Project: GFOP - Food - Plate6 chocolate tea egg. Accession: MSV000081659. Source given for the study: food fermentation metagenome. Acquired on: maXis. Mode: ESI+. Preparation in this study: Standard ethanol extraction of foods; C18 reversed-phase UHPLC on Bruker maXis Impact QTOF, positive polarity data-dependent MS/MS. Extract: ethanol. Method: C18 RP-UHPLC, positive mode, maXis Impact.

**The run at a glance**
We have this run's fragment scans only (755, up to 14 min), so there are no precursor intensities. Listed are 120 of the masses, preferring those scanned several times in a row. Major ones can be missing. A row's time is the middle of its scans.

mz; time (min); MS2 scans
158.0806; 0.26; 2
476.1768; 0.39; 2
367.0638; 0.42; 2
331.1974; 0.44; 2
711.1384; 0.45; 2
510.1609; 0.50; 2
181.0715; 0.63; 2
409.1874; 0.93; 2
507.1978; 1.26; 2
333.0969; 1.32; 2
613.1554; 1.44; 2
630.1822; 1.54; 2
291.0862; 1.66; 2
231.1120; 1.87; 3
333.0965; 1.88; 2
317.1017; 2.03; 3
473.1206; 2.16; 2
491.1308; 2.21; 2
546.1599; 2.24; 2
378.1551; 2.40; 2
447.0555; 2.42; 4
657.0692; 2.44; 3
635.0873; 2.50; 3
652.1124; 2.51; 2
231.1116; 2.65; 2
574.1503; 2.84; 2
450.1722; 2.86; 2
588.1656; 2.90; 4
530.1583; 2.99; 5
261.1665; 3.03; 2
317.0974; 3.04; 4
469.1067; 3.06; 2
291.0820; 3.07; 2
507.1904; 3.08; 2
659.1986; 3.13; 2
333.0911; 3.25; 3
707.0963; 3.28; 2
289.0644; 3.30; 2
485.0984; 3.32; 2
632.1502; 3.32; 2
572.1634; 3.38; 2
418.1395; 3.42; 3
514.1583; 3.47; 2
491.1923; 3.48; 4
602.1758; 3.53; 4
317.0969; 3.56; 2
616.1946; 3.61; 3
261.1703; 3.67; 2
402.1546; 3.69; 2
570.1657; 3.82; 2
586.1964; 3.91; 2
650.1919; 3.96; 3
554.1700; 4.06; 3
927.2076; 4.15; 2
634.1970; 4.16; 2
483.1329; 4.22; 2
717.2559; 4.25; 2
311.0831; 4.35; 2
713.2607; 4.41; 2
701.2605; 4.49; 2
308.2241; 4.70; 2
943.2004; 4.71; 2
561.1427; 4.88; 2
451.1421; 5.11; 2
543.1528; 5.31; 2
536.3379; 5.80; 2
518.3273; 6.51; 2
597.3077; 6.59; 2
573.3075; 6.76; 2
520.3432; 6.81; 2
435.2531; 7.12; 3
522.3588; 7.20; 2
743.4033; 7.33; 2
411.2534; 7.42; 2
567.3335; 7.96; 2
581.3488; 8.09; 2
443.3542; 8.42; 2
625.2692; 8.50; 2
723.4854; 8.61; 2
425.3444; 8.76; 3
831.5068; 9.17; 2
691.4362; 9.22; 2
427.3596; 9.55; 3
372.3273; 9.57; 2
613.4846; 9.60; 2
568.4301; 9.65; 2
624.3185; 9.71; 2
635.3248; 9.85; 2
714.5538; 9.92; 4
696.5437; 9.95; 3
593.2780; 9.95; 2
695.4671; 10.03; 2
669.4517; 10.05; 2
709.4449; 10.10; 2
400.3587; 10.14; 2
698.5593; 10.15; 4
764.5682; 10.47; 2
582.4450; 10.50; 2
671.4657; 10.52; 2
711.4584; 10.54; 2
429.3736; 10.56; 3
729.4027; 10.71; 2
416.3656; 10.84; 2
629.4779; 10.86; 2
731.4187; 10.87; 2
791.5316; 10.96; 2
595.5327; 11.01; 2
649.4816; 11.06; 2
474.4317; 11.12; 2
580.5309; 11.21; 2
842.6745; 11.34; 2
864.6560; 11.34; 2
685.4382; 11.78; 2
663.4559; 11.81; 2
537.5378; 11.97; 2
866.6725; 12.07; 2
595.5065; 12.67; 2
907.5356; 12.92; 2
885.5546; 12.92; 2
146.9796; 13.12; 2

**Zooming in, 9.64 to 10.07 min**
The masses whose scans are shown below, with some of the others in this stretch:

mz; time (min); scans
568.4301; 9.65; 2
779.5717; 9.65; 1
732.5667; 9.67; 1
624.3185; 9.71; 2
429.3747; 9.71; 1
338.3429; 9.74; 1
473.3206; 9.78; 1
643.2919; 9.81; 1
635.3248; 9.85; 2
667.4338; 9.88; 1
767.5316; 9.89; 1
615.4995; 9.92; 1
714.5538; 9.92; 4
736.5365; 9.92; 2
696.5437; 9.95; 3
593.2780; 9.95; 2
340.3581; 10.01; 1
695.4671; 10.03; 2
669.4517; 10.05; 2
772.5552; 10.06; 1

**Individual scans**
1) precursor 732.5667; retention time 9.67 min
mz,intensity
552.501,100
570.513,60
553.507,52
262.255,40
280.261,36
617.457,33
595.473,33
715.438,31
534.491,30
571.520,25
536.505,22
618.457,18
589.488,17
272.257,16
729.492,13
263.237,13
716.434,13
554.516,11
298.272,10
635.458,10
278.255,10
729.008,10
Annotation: Likely formula C40H77NO10 ([M+H]+, ion C40H78NO10+). Estimated probability 0.91. Class: Sphingolipids.
Peak assignments: 262.255: C18H32N+ | 263.237: C18H31O+ | 272.257: C16H34NO2+ | 280.261: C18H34NO+ | 298.272: C18H36NO2+ | 534.491: C34H64NO3+ | 536.505: C34H66NO3+ | 552.501: C34H66NO4+ | 554.516: C34H68NO4+ | 570.513: C34H68NO5+ | 589.488: C37H65O5+ | 595.473: C32H67O9+ | 617.457: C34H65O9+ | 618.457: C33H64NO9+

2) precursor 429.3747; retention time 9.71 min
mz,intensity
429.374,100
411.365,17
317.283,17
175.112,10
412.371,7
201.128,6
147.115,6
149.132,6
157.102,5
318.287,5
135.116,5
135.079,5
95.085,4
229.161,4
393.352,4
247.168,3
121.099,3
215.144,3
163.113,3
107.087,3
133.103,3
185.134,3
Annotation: The ion is C29H49O2+. Estimated probability 0.95. Class: Steroids and steroid derivatives.
Chance of each structure for C29H48O2 [M+H]+: CCC(CCC(C)C1CCC2C3C(=O)C=C4CC(O)CCC4(C)C3CCC12C)C(C)C (9%) | Stigmastane-3,6-dione, CCC(CCC(C)C1CCC2C3CC(=O)C4CC(=O)CCC4(C)C3CCC12C)C(C)C (9%) | 1alpha-Hydroxyvitamin D5, C=C1C(=CC=C2CCCC3(C)C2CCC3C(C)CCC(CC)C(C)C)CC(O)CC1O (4%) | not listed (78%)
Peak assignments: 95.085: C7H11+ | 107.087: C8H11+ | 121.099: C9H13+ | 133.103: C10H13+ | 135.079: C9H11O+ | 135.116: C10H15+ | 147.115: C11H15+ | 149.132: C11H17+ | 157.102: C12H13+ | 163.113: C11H15O+ | 175.112: C12H15O+ | 185.134: C14H17+ | 201.128: C14H17O+ | 215.144: C15H19O+ | 229.161: C16H21O+ | 247.168: C16H23O2+ | 317.283: C22H37O+ | 393.352: C29H45+ loss of 2 H2O | 411.365: C29H47O+ loss of H2O | 429.374: precursor

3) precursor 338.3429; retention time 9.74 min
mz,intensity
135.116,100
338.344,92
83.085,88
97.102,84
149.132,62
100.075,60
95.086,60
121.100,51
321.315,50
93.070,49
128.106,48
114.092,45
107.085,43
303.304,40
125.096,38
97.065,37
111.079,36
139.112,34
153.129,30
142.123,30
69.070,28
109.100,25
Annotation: Likely formula C22H43NO ([M+H]+, ion C22H44NO+). Estimated probability 0.96. Class: Fatty Acyls.
Peak assignments: 69.070: C5H9+ | 83.085: C6H11+ | 93.070: C7H9+ | 95.086: C7H11+ | 97.065: C6H9O+ | 97.102: C7H13+ | 100.075: C5H10NO+ | 107.085: C8H11+ | 109.100: C8H13+ | 111.079: C7H11O+ | 114.092: C6H12NO+ | 121.100: C9H13+ | 125.096: C8H13O+ | 128.106: C7H14NO+ | 135.116: C10H15+ | 139.112: C9H15O+ | 142.123: C8H16NO+ | 149.132: C11H17+ | 303.304: C22H39+ loss of H2O + NH3 | 321.315: C22H41O+ loss of NH3 | 338.344: precursor

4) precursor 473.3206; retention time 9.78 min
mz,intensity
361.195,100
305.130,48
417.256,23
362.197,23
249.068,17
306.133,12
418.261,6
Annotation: Likely formula C29H45O3P ([M+H]+, ion C29H46O3P+). Estimated probability 0.94. Class: Benzene and substituted derivatives.
Chance of each structure for C29H45O3P [M+H]+: CC(C)(C)c1ccc(OP(C)(=O)Oc2ccc(C(C)(C)C)cc2C(C)(C)C)c(C(C)(C)C)c1 (25%) | bis(2,4-ditert-butylphenyl) methyl phosphite, COP(Oc1ccc(C(C)(C)C)cc1C(C)(C)C)Oc1ccc(C(C)(C)C)cc1C(C)(C)C (14%) | Cc1cc(C(C)(C)C)c(OP(O)Oc2ccc(C(C)(C)C)cc2C(C)(C)C)c(C(C)(C)C)c1 (11%) | not listed (50%)
Peak assignments: 305.130: C17H22O3P+ | 361.195: C21H30O3P+ | 417.256: C25H38O3P+ loss of C4H8

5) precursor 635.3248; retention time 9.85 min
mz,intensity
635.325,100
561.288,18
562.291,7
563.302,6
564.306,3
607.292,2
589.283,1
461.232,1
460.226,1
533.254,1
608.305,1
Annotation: Losses from the precursor: C2H4 to 607.292. Ranked ion formulas (unconfirmed): C37H47O9+ 0.14; C30H51O14+ 0.08.

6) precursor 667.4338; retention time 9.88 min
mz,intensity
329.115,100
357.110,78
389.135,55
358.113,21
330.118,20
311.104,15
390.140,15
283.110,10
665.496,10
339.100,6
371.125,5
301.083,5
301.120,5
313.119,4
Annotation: Ranked ion formulas (unconfirmed): C37H64O8P+ 0.14.

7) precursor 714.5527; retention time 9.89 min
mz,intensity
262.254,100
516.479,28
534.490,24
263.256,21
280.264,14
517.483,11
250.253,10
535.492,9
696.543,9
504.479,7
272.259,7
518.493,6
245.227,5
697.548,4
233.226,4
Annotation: A weak lead: HexCer 34:2;O3, C40H75NO9, [M+H]+. Estimated probability 0.53.
Peak assignments: 233.226: C17H29+ | 245.227: C18H29+ | 250.253: C17H32N+ | 262.254: C18H32N+ | 272.259: C16H34NO2+ | 280.264: C18H34NO+ | 504.479: C33H62NO2+ | 516.479: C34H62NO2+ | 518.493: C34H64NO2+ | 534.490: C34H64NO3+ | 696.543: C40H74NO8+ loss of H2O

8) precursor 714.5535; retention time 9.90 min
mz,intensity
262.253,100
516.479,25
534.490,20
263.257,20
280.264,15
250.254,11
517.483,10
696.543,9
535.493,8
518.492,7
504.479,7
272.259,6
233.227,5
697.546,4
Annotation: A weak lead: HexCer 34:2;O3, C40H75NO9, [M+H]+. Estimated probability 0.53.
Peak assignments: 233.227: C17H29+ | 250.254: C17H32N+ | 262.253: C18H32N+ | 272.259: C16H34NO2+ | 280.264: C18H34NO+ | 504.479: C33H62NO2+ | 516.479: C34H62NO2+ | 518.492: C34H64NO2+ | 534.490: C34H64NO3+ | 696.543: C40H74NO8+ loss of H2O

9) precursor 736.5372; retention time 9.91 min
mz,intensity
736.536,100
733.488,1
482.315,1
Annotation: Appears at about the same time as scan 7, and together they fit one molecule, C40H75NO9, as [M+H]+ there and [M+Na]+ here. That would make the ion C40H75NNaO9+.

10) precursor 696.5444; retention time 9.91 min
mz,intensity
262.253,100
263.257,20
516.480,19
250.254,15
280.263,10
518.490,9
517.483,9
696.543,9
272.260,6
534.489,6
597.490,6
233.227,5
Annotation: Appears at about the same time as scan 7, and the two masses fit one molecule, C40H75NO9, as [M+H]+ there and [M+H-H2O]+ here. The ion is then C40H74NO8+.
Peak assignments: 233.227: C17H29+ | 250.254: C17H32N+ | 262.253: C18H32N+ | 272.260: C16H34NO2+ | 280.263: C18H34NO+ | 516.480: C34H62NO2+ | 518.490: C34H64NO2+ | 534.489: C34H64NO3+ | 597.490: C39H65O4+ | 696.543: precursor

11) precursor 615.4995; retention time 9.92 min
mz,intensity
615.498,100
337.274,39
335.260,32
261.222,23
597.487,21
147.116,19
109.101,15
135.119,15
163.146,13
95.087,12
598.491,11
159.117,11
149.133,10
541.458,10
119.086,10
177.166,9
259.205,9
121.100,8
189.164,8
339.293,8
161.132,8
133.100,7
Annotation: Ion formula probably C39H67O5+.
Peak assignments: 95.087: C7H11+ | 109.101: C8H13+ | 119.086: C9H11+ | 121.100: C9H13+ | 133.100: C10H13+ | 147.116: C11H15+ | 149.133: C11H17+ | 159.117: C12H15+ | 161.132: C12H17+ | 163.146: C12H19+ | 189.164: C14H21+ | 259.205: C18H27O+ | 261.222: C18H29O+ | 335.260: C21H35O3+ | 337.274: C21H37O3+ | 541.458: C36H61O3+ loss of C3H6O2 | 597.487: C39H65O4+ loss of H2O | 615.498: precursor

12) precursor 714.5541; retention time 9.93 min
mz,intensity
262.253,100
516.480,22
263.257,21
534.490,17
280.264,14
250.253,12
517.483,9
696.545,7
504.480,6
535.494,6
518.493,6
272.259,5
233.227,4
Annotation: A weak lead: HexCer 34:2;O3, C40H75NO9, [M+H]+. Estimated probability 0.53.
Peak assignments: 233.227: C17H29+ | 250.253: C17H32N+ | 262.253: C18H32N+ | 272.259: C16H34NO2+ | 280.264: C18H34NO+ | 504.480: C33H62NO2+ | 516.480: C34H62NO2+ | 518.493: C34H64NO2+ | 534.490: C34H64NO3+ | 696.545: C40H74NO8+ loss of H2O

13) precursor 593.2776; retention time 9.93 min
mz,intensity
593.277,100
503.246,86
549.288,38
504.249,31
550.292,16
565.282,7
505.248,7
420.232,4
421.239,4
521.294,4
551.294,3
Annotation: Losses from the precursor: CO2 to 549.288. Ranked ion formulas (unconfirmed): C34H41O9+ 0.63; C27H46O12P+ 0.22; C35H37N4O5+ 0.12. Assuming C34H41O9+: peaks explained: 565.282 C33H41O8+, 549.288 C33H41O7+, 521.294 C32H41O6+, 503.246 C31H35O6+.

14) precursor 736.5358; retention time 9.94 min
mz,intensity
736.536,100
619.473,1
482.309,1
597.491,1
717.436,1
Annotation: Appears at about the same time as scan 7, and the two masses fit one molecule, C40H75NO9, as [M+H]+ there and [M+Na]+ here. A weak lead: HexCer 34:2;O3, C40H75NO9, [M+Na]+. This ion alone may not settle the call. Estimated probability 0.92.

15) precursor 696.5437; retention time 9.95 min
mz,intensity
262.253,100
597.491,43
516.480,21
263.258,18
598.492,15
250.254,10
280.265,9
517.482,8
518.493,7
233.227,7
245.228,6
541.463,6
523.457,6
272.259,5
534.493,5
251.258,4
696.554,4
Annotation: Elutes with scan 7, and the two masses fit one molecule, C40H75NO9, as [M+H]+ there and [M+H-H2O]+ here. From this scan alone: A weak lead: HexCer 34:3;O2, C40H73NO8, [M+H]+. Estimated probability 0.64.
Peak assignments: 233.227: C17H29+ | 245.228: C18H29+ | 250.254: C17H32N+ | 262.253: C18H32N+ | 272.259: C16H34NO2+ | 280.265: C18H34NO+ | 516.480: C34H62NO2+ | 518.493: C34H64NO2+ | 534.493: C34H64NO3+ | 597.491: C39H65O4+

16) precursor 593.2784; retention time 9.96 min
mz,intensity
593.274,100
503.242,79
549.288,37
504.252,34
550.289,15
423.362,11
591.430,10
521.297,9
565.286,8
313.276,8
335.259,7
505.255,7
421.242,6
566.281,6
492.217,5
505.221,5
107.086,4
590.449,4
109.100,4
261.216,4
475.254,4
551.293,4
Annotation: Losses from the precursor: CO to 565.286, CO2 to 549.288.

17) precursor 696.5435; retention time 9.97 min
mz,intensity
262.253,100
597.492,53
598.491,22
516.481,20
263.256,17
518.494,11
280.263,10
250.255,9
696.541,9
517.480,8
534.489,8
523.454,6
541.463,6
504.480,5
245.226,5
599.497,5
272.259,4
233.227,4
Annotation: Appears at about the same time as scan 7, and the two masses fit one molecule, C40H75NO9, as [M+H]+ there and [M+H-H2O]+ here. From this scan alone: A weak lead: HexCer 34:3;O2, C40H73NO8, [M+H]+. Estimated probability 0.64.
Peak assignments: 233.227: C17H29+ | 245.226: C18H29+ | 250.255: C17H32N+ | 262.253: C18H32N+ | 272.259: C16H34NO2+ | 280.263: C18H34NO+ | 504.480: C33H62NO2+ | 516.481: C34H62NO2+ | 518.494: C34H64NO2+ | 534.489: C34H64NO3+ | 597.492: C39H65O4+ | 696.541: precursor

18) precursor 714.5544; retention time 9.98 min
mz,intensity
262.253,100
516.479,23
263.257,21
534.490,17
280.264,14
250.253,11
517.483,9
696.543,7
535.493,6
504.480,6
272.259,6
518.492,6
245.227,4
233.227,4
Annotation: A weak lead: HexCer 34:2;O3, C40H75NO9, [M+H]+. Estimated probability 0.53.
Peak assignments: 233.227: C17H29+ | 245.227: C18H29+ | 250.253: C17H32N+ | 262.253: C18H32N+ | 272.259: C16H34NO2+ | 280.264: C18H34NO+ | 504.480: C33H62NO2+ | 516.479: C34H62NO2+ | 518.492: C34H64NO2+ | 534.490: C34H64NO3+ | 696.543: C40H74NO8+ loss of H2O

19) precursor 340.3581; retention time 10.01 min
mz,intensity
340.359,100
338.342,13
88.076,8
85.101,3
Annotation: The ion is C22H46NO+.

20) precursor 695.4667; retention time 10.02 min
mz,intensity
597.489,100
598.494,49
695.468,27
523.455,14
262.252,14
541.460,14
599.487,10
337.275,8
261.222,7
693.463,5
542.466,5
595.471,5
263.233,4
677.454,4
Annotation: Likely formula C39H67O8P ([M+H]+, ion C39H68O8P+). Estimated probability 0.92. Class: Glycerophospholipids.
Peak assignments: 261.222: C18H29O+ | 337.275: C21H37O3+ | 523.455: C36H59O2+ | 541.460: C36H61O3+ | 595.471: C39H63O4+ | 597.489: C39H65O4+ loss of H3PO4 | 677.454: C39H66O7P+ loss of H2O

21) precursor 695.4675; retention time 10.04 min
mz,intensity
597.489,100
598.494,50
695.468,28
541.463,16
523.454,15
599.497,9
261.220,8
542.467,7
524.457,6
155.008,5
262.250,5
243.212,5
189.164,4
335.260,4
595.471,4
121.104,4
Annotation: Likely formula C39H67O8P ([M+H]+, ion C39H68O8P+). Estimated probability 0.93. Class: Glycerophospholipids.
Peak assignments: 155.008: C3H8O5P+ | 189.164: C14H21+ | 243.212: C18H27+ | 261.220: C18H29O+ | 335.260: C21H35O3+ | 541.463: C36H61O3+ | 595.471: C39H63O4+ | 597.489: C39H65O4+ loss of H3PO4 | 695.468: precursor

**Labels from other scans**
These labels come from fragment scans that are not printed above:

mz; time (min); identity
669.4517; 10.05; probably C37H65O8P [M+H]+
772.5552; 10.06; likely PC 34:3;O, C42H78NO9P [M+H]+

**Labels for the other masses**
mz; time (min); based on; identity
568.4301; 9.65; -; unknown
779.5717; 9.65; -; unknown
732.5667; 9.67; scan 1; probably C40H77NO10 [M+H]+
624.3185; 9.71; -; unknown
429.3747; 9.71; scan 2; C29H49O2+
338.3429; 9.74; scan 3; probably C22H43NO [M+H]+
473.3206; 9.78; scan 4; probably C29H45O3P [M+H]+
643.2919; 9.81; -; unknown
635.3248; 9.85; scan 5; unknown
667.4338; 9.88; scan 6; unknown
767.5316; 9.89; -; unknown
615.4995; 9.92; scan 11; tentatively C39H67O5+
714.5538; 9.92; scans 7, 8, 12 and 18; tentatively HexCer 34:2;O3, C40H75NO9 [M+H]+
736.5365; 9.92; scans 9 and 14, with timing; probably [M+Na]+ of the molecule that gives 714.5538 (tentatively HexCer 34:2;O3)
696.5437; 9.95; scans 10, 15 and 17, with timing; tentatively HexCer 34:3;O2, C40H73NO8 [M+H]+, though it may just be [M+H-H2O]+ of the molecule that gives 714.5538 (tentatively HexCer 34:2;O3)
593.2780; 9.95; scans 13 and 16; unknown
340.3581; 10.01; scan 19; probably C22H46NO+
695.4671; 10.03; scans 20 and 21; probably C39H67O8P [M+H]+

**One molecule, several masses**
- At 9.92 min, 2 masses probably come from one molecule, tentatively HexCer 34:2;O3 (C40H75NO9): 714.5538 [M+H]+ and 736.5365 [M+Na]+.